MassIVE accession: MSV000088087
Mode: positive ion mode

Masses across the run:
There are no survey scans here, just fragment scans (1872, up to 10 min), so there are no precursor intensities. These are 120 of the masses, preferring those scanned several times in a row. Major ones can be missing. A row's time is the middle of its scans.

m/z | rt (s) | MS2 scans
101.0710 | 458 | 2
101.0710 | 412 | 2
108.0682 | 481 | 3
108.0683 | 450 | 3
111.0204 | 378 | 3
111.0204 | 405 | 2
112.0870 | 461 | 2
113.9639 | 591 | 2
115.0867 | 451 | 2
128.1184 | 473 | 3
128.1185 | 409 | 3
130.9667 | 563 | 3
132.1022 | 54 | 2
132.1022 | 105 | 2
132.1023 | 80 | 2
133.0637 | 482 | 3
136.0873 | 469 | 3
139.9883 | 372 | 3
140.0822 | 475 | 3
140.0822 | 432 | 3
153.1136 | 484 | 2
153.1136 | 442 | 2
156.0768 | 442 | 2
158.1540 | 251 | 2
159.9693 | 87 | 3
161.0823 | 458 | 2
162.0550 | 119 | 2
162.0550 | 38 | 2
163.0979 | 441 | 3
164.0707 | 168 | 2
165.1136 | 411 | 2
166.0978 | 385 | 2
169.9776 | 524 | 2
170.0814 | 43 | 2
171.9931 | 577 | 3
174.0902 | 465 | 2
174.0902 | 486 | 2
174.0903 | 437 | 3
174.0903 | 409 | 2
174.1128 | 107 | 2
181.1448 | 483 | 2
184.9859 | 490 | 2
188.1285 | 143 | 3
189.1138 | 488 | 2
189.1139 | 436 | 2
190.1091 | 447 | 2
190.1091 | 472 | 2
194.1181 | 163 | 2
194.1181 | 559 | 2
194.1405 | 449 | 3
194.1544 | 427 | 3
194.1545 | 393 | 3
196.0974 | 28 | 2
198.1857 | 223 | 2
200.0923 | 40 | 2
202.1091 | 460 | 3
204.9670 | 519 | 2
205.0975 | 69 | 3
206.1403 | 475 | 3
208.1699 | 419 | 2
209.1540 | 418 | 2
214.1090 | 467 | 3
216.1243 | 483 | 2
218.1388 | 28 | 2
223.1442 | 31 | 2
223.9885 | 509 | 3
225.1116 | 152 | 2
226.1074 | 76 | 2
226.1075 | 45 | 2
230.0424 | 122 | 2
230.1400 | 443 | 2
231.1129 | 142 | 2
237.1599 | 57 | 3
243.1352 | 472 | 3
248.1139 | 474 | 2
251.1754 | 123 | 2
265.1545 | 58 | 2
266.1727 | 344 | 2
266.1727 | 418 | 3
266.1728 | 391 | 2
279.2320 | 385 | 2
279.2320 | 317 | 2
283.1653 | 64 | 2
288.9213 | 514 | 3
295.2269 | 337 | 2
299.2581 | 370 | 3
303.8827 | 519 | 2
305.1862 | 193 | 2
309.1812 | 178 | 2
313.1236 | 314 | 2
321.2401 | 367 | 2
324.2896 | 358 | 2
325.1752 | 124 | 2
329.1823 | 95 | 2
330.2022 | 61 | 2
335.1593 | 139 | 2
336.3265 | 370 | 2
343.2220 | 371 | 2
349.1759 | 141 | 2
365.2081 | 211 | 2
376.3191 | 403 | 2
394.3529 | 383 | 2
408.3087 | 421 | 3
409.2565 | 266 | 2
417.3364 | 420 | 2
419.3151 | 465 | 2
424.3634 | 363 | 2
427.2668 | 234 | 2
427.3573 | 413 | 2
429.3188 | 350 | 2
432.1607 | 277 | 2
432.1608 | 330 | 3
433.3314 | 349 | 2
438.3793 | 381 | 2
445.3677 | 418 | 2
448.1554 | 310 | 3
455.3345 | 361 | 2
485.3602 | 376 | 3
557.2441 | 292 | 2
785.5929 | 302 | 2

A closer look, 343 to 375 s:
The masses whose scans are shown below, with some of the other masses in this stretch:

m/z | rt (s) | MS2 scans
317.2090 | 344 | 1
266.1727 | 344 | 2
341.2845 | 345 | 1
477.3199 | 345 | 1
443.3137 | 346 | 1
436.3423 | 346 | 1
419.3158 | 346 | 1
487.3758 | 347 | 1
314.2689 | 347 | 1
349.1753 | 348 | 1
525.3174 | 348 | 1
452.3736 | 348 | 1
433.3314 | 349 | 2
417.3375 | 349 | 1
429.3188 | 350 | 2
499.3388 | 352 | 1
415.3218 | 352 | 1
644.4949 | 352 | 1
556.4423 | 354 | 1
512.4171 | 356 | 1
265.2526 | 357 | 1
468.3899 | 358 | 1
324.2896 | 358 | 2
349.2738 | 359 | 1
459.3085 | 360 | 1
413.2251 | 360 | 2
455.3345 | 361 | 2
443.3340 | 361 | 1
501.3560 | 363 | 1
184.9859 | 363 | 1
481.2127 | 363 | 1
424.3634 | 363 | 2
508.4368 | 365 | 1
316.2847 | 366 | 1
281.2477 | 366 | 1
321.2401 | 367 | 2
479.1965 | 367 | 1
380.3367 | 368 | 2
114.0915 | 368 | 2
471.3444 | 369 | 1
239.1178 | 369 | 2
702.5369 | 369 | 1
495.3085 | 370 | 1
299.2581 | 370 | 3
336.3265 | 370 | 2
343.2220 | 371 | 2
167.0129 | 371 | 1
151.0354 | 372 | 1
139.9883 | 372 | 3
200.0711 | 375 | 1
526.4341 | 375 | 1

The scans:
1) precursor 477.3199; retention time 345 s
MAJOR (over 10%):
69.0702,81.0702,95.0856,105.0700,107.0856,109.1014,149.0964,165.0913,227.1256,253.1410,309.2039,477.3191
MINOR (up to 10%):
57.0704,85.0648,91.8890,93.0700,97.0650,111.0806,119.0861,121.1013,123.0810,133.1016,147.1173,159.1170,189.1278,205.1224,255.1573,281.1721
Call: By mass alone: 165.0913 C10H13O2+, 159.1170 C12H15+, 149.0964 C10H13O+, 147.1173 C11H15+, 133.1016 C10H13+, 123.0810 C8H11O+, 121.1013 C9H13+, 119.0861 C9H11+, 111.0806 C7H11O+, 109.1014 C8H13+, 107.0856 C8H11+, 105.0700 C8H9+, 97.0650 C6H9O+, 95.0856 C7H11+, 93.0700 C7H9+, 85.0648 C5H9O+, 81.0702 C6H9+, 69.0702 C5H9+, 57.0704 C4H9+.

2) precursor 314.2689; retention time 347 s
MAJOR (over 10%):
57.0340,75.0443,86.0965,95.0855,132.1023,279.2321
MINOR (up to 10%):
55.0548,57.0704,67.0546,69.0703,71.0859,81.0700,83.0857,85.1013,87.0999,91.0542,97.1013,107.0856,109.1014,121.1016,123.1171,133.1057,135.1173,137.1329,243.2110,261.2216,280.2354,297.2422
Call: Ion formula C18H36NO3+; adduct and structure open. (p = 1.00).
Peak formulas, by exact mass:
m/z 57.0340 C3H5O+
m/z 57.0704 C4H9+
m/z 67.0546 C5H7+
m/z 69.0703 C5H9+
m/z 71.0859 C5H11+
m/z 75.0443 C3H7O2+
m/z 81.0700 C6H9+
m/z 83.0857 C6H11+
m/z 85.1013 C6H13+
m/z 86.0965 C5H12N+
m/z 95.0855 C7H11+
m/z 97.1013 C7H13+
m/z 109.1014 C8H13+
m/z 123.1171 C9H15+
m/z 132.1023 C6H14NO2+
m/z 261.2216 C18H29O+ (loss of 2 H2O + NH3)
m/z 279.2321 C18H31O2+ (loss of H2O + NH3)

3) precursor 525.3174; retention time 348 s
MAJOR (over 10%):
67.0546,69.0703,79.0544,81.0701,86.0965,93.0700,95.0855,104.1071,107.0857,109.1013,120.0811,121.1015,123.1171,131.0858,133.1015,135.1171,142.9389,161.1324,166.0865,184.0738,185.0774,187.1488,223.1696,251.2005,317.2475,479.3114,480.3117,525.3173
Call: C27H45N2O8+ fits the precursor's mass; [M+H]+ of C27H44N2O8. Structure not assigned.
Peak formulas, by exact mass:
m/z 67.0546 C5H7+
m/z 69.0703 C5H9+
m/z 79.0544 C6H7+
m/z 81.0701 C6H9+
m/z 86.0965 C5H12N+
m/z 93.0700 C7H9+
m/z 95.0855 C7H11+
m/z 104.1071 C5H14NO+
m/z 107.0857 C8H11+
m/z 109.1013 C8H13+
m/z 120.0811 C8H10N+
m/z 121.1015 C9H13+
m/z 123.1171 C9H15+
m/z 131.0858 C10H11+
m/z 133.1015 C10H13+
m/z 135.1171 C10H15+
m/z 161.1324 C12H17+
m/z 166.0865 C9H12NO2+
m/z 187.1488 C14H19+
m/z 223.1696 C14H23O2+
m/z 251.2005 C16H27O2+
m/z 317.2475 C21H33O2+
m/z 479.3114 C26H43N2O6+ (loss of CH2O2)
m/z 525.3173 precursor

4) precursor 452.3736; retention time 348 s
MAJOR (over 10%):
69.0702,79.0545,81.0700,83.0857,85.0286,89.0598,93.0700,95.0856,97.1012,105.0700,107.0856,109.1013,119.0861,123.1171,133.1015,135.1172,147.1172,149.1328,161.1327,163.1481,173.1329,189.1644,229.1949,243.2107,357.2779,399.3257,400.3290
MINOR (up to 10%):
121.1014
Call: Likely formula C27H46O4 ([M+NH4]+, ion C27H50NO4+). (p = 0.87). Likely class: Steroids and steroid derivatives.
Peak formulas, by exact mass:
m/z 69.0702 C5H9+
m/z 79.0545 C6H7+
m/z 81.0700 C6H9+
m/z 83.0857 C6H11+
m/z 85.0286 C4H5O2+
m/z 93.0700 C7H9+
m/z 95.0856 C7H11+
m/z 97.1012 C7H13+
m/z 105.0700 C8H9+
m/z 107.0856 C8H11+
m/z 109.1013 C8H13+
m/z 119.0861 C9H11+
m/z 121.1014 C9H13+
m/z 123.1171 C9H15+
m/z 133.1015 C10H13+
m/z 135.1172 C10H15+
m/z 147.1172 C11H15+
m/z 149.1328 C11H17+
m/z 161.1327 C12H17+
m/z 163.1481 C12H19+
m/z 173.1329 C13H17+
m/z 189.1644 C14H21+
m/z 229.1949 C17H25+
m/z 243.2107 C18H27+
m/z 399.3257 C27H43O2+ (loss of 2 H2O + NH3)
Candidates for C27H46O4 [M+NH4]+, with the chance of each:
3beta,7beta-Dihydroxy-5beta-cholestan-26-oic acid, CC(CCCC(C)C1CCC2C3C(O)CC4CC(O)CCC4(C)C3CCC12C)C(=O)O: 29%
3beta,12alpha-Dihydroxy-5beta-cholestan-26-oic acid, CC(CCCC(C)C1CCC2C3CCC4CC(O)CCC4(C)C3CC(O)C12C)C(=O)O: 10%
none of these: 61%

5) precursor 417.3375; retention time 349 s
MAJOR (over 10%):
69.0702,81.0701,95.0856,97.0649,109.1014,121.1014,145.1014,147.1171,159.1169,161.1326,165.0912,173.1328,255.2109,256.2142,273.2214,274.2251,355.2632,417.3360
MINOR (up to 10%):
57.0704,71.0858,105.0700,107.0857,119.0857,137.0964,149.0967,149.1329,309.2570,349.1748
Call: Comes out with scan 4, and together they fit one molecule, C27H46O4, as [M+NH4]+ there and [M+H-H2O]+ here. From this scan alone: [M+H]+ of C27H44O3; probably Tigogenin, CC1CCC2(OC1)OC1CC3C4CCC5CC(O)CCC5(C)C4CCC3(C)C1C2C or a near isomer. (p = 0.90).
Peak formulas, by exact mass:
m/z 57.0704 C4H9+
m/z 69.0702 C5H9+
m/z 71.0858 C5H11+
m/z 81.0701 C6H9+
m/z 95.0856 C7H11+
m/z 97.0649 C6H9O+
m/z 105.0700 C8H9+
m/z 107.0857 C8H11+
m/z 109.1014 C8H13+
m/z 119.0857 C9H11+
m/z 121.1014 C9H13+
m/z 137.0964 C9H13O+
m/z 145.1014 C11H13+
m/z 147.1171 C11H15+
m/z 149.0967 C10H13O+
m/z 149.1329 C11H17+
m/z 159.1169 C12H15+
m/z 161.1326 C12H17+
m/z 165.0912 C10H13O2+
m/z 173.1328 C13H17+
m/z 255.2109 C19H27+
m/z 273.2214 C19H29O+
m/z 355.2632 C24H35O2+
m/z 417.3360 precursor
Candidates for C27H44O3 [M+H]+, with the chance of each:
Tigogenin, CC1CCC2(OC1)OC1CC3C4CCC5CC(O)CCC5(C)C4CCC3(C)C1C2C: 28%
CC1CCC2(OC1)OC1CC3C4CCC5CCC(O)CC5(C)C4CCC3(C)C1C2C: 9%
CC1=C(CCC(C)CO)OC2CC3C4CCC5CC(O)CCC5(C)C4CCC3(C)C12: 3%
none of these: 60%

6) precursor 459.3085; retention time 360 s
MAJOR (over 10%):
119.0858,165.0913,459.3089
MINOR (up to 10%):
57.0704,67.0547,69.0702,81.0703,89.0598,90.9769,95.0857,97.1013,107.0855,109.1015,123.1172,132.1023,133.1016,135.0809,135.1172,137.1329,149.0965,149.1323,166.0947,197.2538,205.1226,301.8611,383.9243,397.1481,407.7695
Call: Likely formula C23H48O6 ([M+K]+, ion C23H48KO6+). Another ion of the same compound would help confirm this. (p = 0.74).
Peak formulas, by exact mass:
m/z 57.0704 C4H9+
m/z 81.0703 C6H9+
m/z 95.0857 C7H11+
m/z 107.0855 C8H11+
m/z 109.1015 C8H13+
m/z 119.0858 C9H11+
m/z 135.0809 C9H11O+
m/z 135.1172 C10H15+
m/z 149.0965 C10H13O+
m/z 165.0913 C10H13O2+
m/z 459.3089 precursor

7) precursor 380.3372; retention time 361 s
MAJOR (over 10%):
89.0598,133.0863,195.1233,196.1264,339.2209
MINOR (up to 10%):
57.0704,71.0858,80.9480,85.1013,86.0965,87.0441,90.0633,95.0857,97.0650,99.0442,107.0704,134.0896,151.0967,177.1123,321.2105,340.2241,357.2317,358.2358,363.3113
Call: Tentatively 3,6,9,12-Tetraoxatetracosan-1-ol, CCCCCCCCCCCCOCCOCCOCCOCCO or a related isomer (C20H42O5, [M+NH4]+). (p = 0.69).
Peak formulas, by exact mass:
m/z 107.0704 C4H11O3+
m/z 151.0967 C6H15O4+
m/z 195.1233 C8H19O5+

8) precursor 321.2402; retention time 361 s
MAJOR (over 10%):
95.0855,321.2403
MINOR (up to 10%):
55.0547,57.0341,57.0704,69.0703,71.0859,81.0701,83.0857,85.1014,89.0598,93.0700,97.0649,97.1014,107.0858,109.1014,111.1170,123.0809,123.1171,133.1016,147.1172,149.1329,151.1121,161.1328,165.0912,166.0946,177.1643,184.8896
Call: Likely formula C18H34O3 ([M+Na]+, ion C18H34NaO3+). Another ion of the same compound would help confirm this. (p = 0.77).
Peak formulas, by exact mass:
m/z 55.0547 C4H7+
m/z 57.0341 C3H5O+
m/z 57.0704 C4H9+
m/z 69.0703 C5H9+
m/z 71.0859 C5H11+
m/z 81.0701 C6H9+
m/z 83.0857 C6H11+
m/z 85.1014 C6H13+
m/z 93.0700 C7H9+
m/z 95.0855 C7H11+
m/z 97.0649 C6H9O+
m/z 97.1014 C7H13+
m/z 107.0858 C8H11+
m/z 109.1014 C8H13+
m/z 111.1170 C8H15+
m/z 123.0809 C8H11O+
m/z 123.1171 C9H15+
m/z 133.1016 C10H13+
m/z 147.1172 C11H15+
m/z 149.1329 C11H17+
m/z 151.1121 C10H15O+
m/z 161.1328 C12H17+
m/z 177.1643 C13H21+
m/z 321.2403 precursor

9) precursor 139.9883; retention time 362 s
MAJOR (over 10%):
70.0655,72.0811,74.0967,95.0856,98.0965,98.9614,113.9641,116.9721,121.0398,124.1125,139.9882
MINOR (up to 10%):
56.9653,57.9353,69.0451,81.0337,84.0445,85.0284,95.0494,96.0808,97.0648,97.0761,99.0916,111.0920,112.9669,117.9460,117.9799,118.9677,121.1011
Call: Likely inorganic or metal-containing ion. (p = 0.80)

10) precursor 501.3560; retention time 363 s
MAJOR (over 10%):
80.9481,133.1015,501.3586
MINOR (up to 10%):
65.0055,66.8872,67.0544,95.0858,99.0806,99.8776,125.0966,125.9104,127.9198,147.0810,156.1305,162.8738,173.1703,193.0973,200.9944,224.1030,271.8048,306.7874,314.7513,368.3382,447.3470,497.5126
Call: Ion formula probably C31H49O5+. This scan alone may not settle the call.

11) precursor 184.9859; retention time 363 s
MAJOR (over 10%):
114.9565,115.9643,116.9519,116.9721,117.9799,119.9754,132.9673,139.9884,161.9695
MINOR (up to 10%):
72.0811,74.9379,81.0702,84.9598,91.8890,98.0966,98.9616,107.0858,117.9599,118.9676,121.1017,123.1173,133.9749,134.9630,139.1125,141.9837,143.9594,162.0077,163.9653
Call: Likely inorganic or metal-containing ion. This scan alone may not settle the call. (p = 0.78)

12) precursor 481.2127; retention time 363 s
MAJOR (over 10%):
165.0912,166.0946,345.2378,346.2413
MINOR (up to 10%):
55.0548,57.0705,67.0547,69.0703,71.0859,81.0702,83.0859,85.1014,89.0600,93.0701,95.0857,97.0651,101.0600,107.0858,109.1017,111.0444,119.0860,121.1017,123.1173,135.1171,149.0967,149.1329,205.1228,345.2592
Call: By mass alone: 165.0912 C10H13O2+, 95.0857 C7H11+, 81.0702 C6H9+, 69.0703 C5H9+.

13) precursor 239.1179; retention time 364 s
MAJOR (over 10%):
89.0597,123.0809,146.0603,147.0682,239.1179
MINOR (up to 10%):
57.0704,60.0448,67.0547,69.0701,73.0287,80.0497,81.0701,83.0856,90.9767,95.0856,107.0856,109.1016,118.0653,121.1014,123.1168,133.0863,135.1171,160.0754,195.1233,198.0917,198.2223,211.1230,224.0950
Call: Ion formula probably C15H15N2O+. This scan alone may not settle the call. (p = 0.80).
Peak formulas, by exact mass:
m/z 57.0704 C4H9+
m/z 60.0448 C2H6NO+
m/z 67.0547 C5H7+
m/z 69.0701 C5H9+
m/z 80.0497 C5H6N+
m/z 81.0701 C6H9+
m/z 95.0856 C7H11+
m/z 107.0856 C8H11+
m/z 118.0653 C8H8N+
m/z 123.0809 C8H11O+
m/z 146.0603 C9H8NO+ (loss of C6H7N)
m/z 147.0682 C9H9NO+•
m/z 160.0754 C10H10NO+ (loss of C5H5N)
m/z 198.0917 C13H12NO+ (loss of C2H3N)
m/z 211.1230 C14H15N2+ (loss of CO)
m/z 224.0950 C14H12N2O+•
m/z 239.1179 precursor

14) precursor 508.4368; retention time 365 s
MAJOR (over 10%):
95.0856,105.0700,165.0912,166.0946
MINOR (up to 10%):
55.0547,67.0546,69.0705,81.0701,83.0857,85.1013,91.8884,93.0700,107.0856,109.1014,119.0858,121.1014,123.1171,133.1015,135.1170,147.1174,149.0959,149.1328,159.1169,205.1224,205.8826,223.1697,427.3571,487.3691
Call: Ion formula probably C31H58NO4+. (p = 0.74).
Peak formulas, by exact mass:
m/z 55.0547 C4H7+
m/z 67.0546 C5H7+
m/z 81.0701 C6H9+
m/z 85.1013 C6H13+
m/z 93.0700 C7H9+
m/z 95.0856 C7H11+
m/z 105.0700 C8H9+
m/z 119.0858 C9H11+
m/z 133.1015 C10H13+
m/z 135.1170 C10H15+
m/z 149.0959 C10H13O+
m/z 165.0912 C10H13O2+
m/z 205.1224 C13H17O2+
m/z 427.3571 C29H47O2+

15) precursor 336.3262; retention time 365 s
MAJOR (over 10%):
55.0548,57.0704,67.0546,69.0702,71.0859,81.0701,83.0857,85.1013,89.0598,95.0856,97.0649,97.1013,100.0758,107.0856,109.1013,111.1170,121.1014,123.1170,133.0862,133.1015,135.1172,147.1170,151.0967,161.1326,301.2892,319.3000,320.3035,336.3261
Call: Ion formula C22H42NO+; adduct and structure open. This scan alone may not settle the call. (p = 0.95).
Peak formulas, by exact mass:
m/z 55.0548 C4H7+
m/z 57.0704 C4H9+
m/z 67.0546 C5H7+
m/z 69.0702 C5H9+
m/z 71.0859 C5H11+
m/z 81.0701 C6H9+
m/z 83.0857 C6H11+
m/z 85.1013 C6H13+
m/z 95.0856 C7H11+
m/z 97.0649 C6H9O+
m/z 97.1013 C7H13+
m/z 100.0758 C5H10NO+
m/z 107.0856 C8H11+
m/z 109.1013 C8H13+
m/z 111.1170 C8H15+
m/z 121.1014 C9H13+
m/z 123.1170 C9H15+
m/z 133.1015 C10H13+
m/z 135.1172 C10H15+
m/z 147.1170 C11H15+
m/z 161.1326 C12H17+
m/z 301.2892 C22H37+ (loss of H2O + NH3)
m/z 319.3000 C22H39O+ (loss of NH3)
m/z 336.3261 precursor

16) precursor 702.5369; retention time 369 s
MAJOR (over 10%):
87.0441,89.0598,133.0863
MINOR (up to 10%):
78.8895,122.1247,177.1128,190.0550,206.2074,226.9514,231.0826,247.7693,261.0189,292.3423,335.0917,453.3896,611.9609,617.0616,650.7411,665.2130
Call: Tentatively CCCCCCCCCCCCCOCCOCCOCCOCCOCCOCCOCCOCCOCCOCCOCCO or a related isomer (C35H72O12, [M+NH4]+). (p = 0.56).
Peak formulas, by exact mass:
m/z 87.0441 C4H7O2+
m/z 89.0598 C4H9O2+
m/z 133.0863 C6H13O3+
m/z 177.1128 C8H17O4+

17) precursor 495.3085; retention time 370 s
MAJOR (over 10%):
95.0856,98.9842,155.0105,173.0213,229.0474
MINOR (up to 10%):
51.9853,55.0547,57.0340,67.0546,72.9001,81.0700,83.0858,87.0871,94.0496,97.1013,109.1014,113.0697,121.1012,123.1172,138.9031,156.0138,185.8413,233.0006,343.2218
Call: Likely formula C24H47O8P ([M+H]+, ion C24H48O8P+). (p = 0.99).
Peak formulas, by exact mass:
m/z 67.0546 C5H7+
m/z 81.0700 C6H9+
m/z 83.0858 C6H11+
m/z 95.0856 C7H11+
m/z 97.1013 C7H13+
m/z 98.9842 H4O4P+
m/z 109.1014 C8H13+
m/z 123.1172 C9H15+
m/z 155.0105 C3H8O5P+
m/z 173.0213 C3H10O6P+
m/z 229.0474 C6H14O7P+

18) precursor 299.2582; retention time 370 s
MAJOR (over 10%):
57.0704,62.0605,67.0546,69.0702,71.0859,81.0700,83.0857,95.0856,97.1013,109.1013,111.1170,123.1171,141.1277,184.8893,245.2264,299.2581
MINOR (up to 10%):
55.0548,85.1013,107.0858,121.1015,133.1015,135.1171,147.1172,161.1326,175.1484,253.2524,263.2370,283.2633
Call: Comes out with scan 8, and the two masses fit one molecule, C18H34O3, as [M+Na]+ there and [M+H]+ here. So this ion is probably C18H35O3+.
Peak formulas, by exact mass:
m/z 55.0548 C4H7+
m/z 57.0704 C4H9+
m/z 67.0546 C5H7+
m/z 69.0702 C5H9+
m/z 71.0859 C5H11+
m/z 81.0700 C6H9+
m/z 83.0857 C6H11+
m/z 85.1013 C6H13+
m/z 95.0856 C7H11+
m/z 97.1013 C7H13+
m/z 107.0858 C8H11+
m/z 109.1013 C8H13+
m/z 111.1170 C8H15+
m/z 121.1015 C9H13+
m/z 123.1171 C9H15+
m/z 133.1015 C10H13+
m/z 135.1171 C10H15+
m/z 141.1277 C9H17O+
m/z 147.1172 C11H15+
m/z 161.1326 C12H17+
m/z 245.2264 C18H29+ (loss of 3 H2O)
m/z 253.2524 C17H33O+ (loss of CH2O2)
m/z 263.2370 C18H31O+ (loss of 2 H2O)
m/z 299.2581 precursor
Candidates for C18H34O3 [M+H]+, with the chance of each:
10-Oxooctadecanoic acid, CCCCCCCCC(=O)CCCCCCCCC(=O)O: 12%
FA 18:1+1O, CCCCCCCCC1OC1CCCCCCCC(=O)O: 7%
none of these: 81%

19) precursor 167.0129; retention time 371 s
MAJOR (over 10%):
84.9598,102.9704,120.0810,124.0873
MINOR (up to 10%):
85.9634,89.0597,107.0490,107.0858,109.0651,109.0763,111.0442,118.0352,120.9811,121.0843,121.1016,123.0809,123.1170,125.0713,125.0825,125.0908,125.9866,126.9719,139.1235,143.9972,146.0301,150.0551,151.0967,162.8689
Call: Likely calcium adduct ion: CaC5H7N2O2+. (p = 0.89)

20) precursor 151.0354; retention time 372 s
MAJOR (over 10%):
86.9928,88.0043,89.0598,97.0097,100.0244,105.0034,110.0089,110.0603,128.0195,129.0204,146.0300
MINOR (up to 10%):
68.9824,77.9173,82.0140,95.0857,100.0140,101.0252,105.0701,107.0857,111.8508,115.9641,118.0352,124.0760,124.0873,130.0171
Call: Likely magnesium adduct ion: MgC5H7N2O2+. This scan alone may not settle the call. (p = 0.77)

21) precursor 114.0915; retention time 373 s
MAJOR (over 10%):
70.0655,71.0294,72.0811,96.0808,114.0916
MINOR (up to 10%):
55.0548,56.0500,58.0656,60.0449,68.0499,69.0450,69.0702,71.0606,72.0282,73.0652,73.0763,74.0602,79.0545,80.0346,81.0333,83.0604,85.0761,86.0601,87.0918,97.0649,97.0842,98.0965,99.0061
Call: Ion formula C6H12NO+; adduct and structure open. (p = 1.00).
Peak formulas, by exact mass:
m/z 55.0548 C4H7+ (loss of C2H5NO)
m/z 56.0500 C3H6N+ (loss of C3H6O)
m/z 58.0656 C3H8N+ (loss of C3H4O)
m/z 60.0449 C2H6NO+ (loss of C4H6)
m/z 68.0499 C4H6N+ (loss of C2H6O)
m/z 69.0702 C5H9+ (loss of CH3NO)
m/z 70.0655 C4H8N+ (loss of C2H4O)
m/z 72.0811 C4H10N+ (loss of C2H2O)
m/z 73.0652 C4H9O+ (loss of C2H3N)
m/z 74.0602 C3H8NO+ (loss of C3H4)
m/z 79.0545 C6H7+ (loss of H2O + NH3)
m/z 86.0601 C4H8NO+ (loss of C2H4)
m/z 96.0808 C6H10N+ (loss of H2O)
m/z 97.0649 C6H9O+ (loss of NH3)
m/z 114.0916 precursor

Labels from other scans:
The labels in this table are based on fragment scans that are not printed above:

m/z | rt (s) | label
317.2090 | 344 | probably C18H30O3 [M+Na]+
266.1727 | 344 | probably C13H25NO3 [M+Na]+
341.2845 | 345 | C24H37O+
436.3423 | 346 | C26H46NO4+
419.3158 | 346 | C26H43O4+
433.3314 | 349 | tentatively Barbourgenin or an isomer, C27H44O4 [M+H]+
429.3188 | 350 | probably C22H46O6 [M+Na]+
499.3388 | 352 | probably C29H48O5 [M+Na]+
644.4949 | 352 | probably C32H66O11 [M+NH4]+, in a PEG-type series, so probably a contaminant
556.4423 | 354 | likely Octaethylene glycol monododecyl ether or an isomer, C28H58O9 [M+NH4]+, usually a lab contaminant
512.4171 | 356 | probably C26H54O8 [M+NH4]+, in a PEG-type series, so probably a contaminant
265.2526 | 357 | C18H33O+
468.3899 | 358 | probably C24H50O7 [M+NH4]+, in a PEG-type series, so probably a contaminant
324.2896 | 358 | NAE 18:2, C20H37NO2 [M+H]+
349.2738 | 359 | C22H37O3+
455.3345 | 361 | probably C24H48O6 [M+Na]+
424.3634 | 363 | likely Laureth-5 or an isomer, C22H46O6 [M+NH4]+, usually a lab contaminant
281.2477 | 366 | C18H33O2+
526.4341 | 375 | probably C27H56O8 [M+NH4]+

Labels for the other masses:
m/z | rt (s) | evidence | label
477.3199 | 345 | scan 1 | no label
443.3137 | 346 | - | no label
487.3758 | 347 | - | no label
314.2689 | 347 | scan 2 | C18H36NO3+
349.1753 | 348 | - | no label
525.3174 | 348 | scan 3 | probably C27H44N2O8 [M+H]+
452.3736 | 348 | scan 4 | probably C27H46O4 [M+NH4]+
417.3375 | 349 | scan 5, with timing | likely Tigogenin or an isomer, C27H44O3 [M+H]+, though it may just be [M+H-H2O]+ of the molecule that gives 452.3736 (C27H46O4)
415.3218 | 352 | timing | probably [M+H-H2O]+ of the molecule that gives 433.3314 (tentatively Barbourgenin or an isomer)
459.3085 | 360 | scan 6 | probably C23H48O6 [M+K]+
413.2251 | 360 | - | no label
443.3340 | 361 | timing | probably [M+Na]+ of the molecule that gives 459.3085 (C23H48O6)
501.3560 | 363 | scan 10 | tentatively C31H49O5+
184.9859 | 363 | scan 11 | probably an inorganic or metal-containing ion
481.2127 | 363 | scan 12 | no label
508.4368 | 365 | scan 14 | tentatively C31H58NO4+
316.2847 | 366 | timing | probably [M+NH4]+ of the molecule that gives 321.2401 (C18H34O3)
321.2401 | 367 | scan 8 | probably C18H34O3 [M+Na]+
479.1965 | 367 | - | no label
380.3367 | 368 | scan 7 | tentatively 3,6,9,12-Tetraoxatetracosan-1-ol or an isomer, C20H42O5 [M+NH4]+, usually a lab contaminant
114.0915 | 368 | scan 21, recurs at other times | C6H12NO+ (perhaps background, or a peak's tail)
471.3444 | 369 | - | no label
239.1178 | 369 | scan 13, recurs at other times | tentatively C15H15N2O+ (perhaps background, or a peak's tail)
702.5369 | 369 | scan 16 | tentatively CCCCCCCCCCCCCOCCOCCOCCOCCOCCOCCOCCOCCOCCOCCOCCO or an isomer, C35H72O12 [M+NH4]+, usually a lab contaminant
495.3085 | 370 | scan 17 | probably C24H47O8P [M+H]+
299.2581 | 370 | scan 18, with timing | probably [M+H]+ of the molecule that gives 321.2401 (C18H34O3)
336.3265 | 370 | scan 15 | probably C22H42NO+
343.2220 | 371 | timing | probably [M+2Na-H]+ of the molecule that gives 321.2401 (C18H34O3)
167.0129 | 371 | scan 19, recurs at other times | probably a calcium adduct ion (perhaps background, or a peak's tail)
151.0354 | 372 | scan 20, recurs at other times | probably a magnesium adduct ion (perhaps background, or a peak's tail)
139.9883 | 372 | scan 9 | probably an inorganic or metal-containing ion
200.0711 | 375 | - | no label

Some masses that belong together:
- At 349 s, 2 masses probably come from one molecule, tentatively Barbourgenin or an isomer (C27H44O4): 433.3314 [M+H]+ and 415.3218 [M+H-H2O]+.
- At 360 s, 2 masses probably come from one molecule, C23H48O6: 459.3085 [M+K]+ and 443.3340 [M+Na]+.
- At 367 s, 4 masses probably come from one molecule, C18H34O3: 321.2401 [M+Na]+, 299.2581 [M+H]+, 316.2847 [M+NH4]+ and 343.2220 [M+2Na-H]+.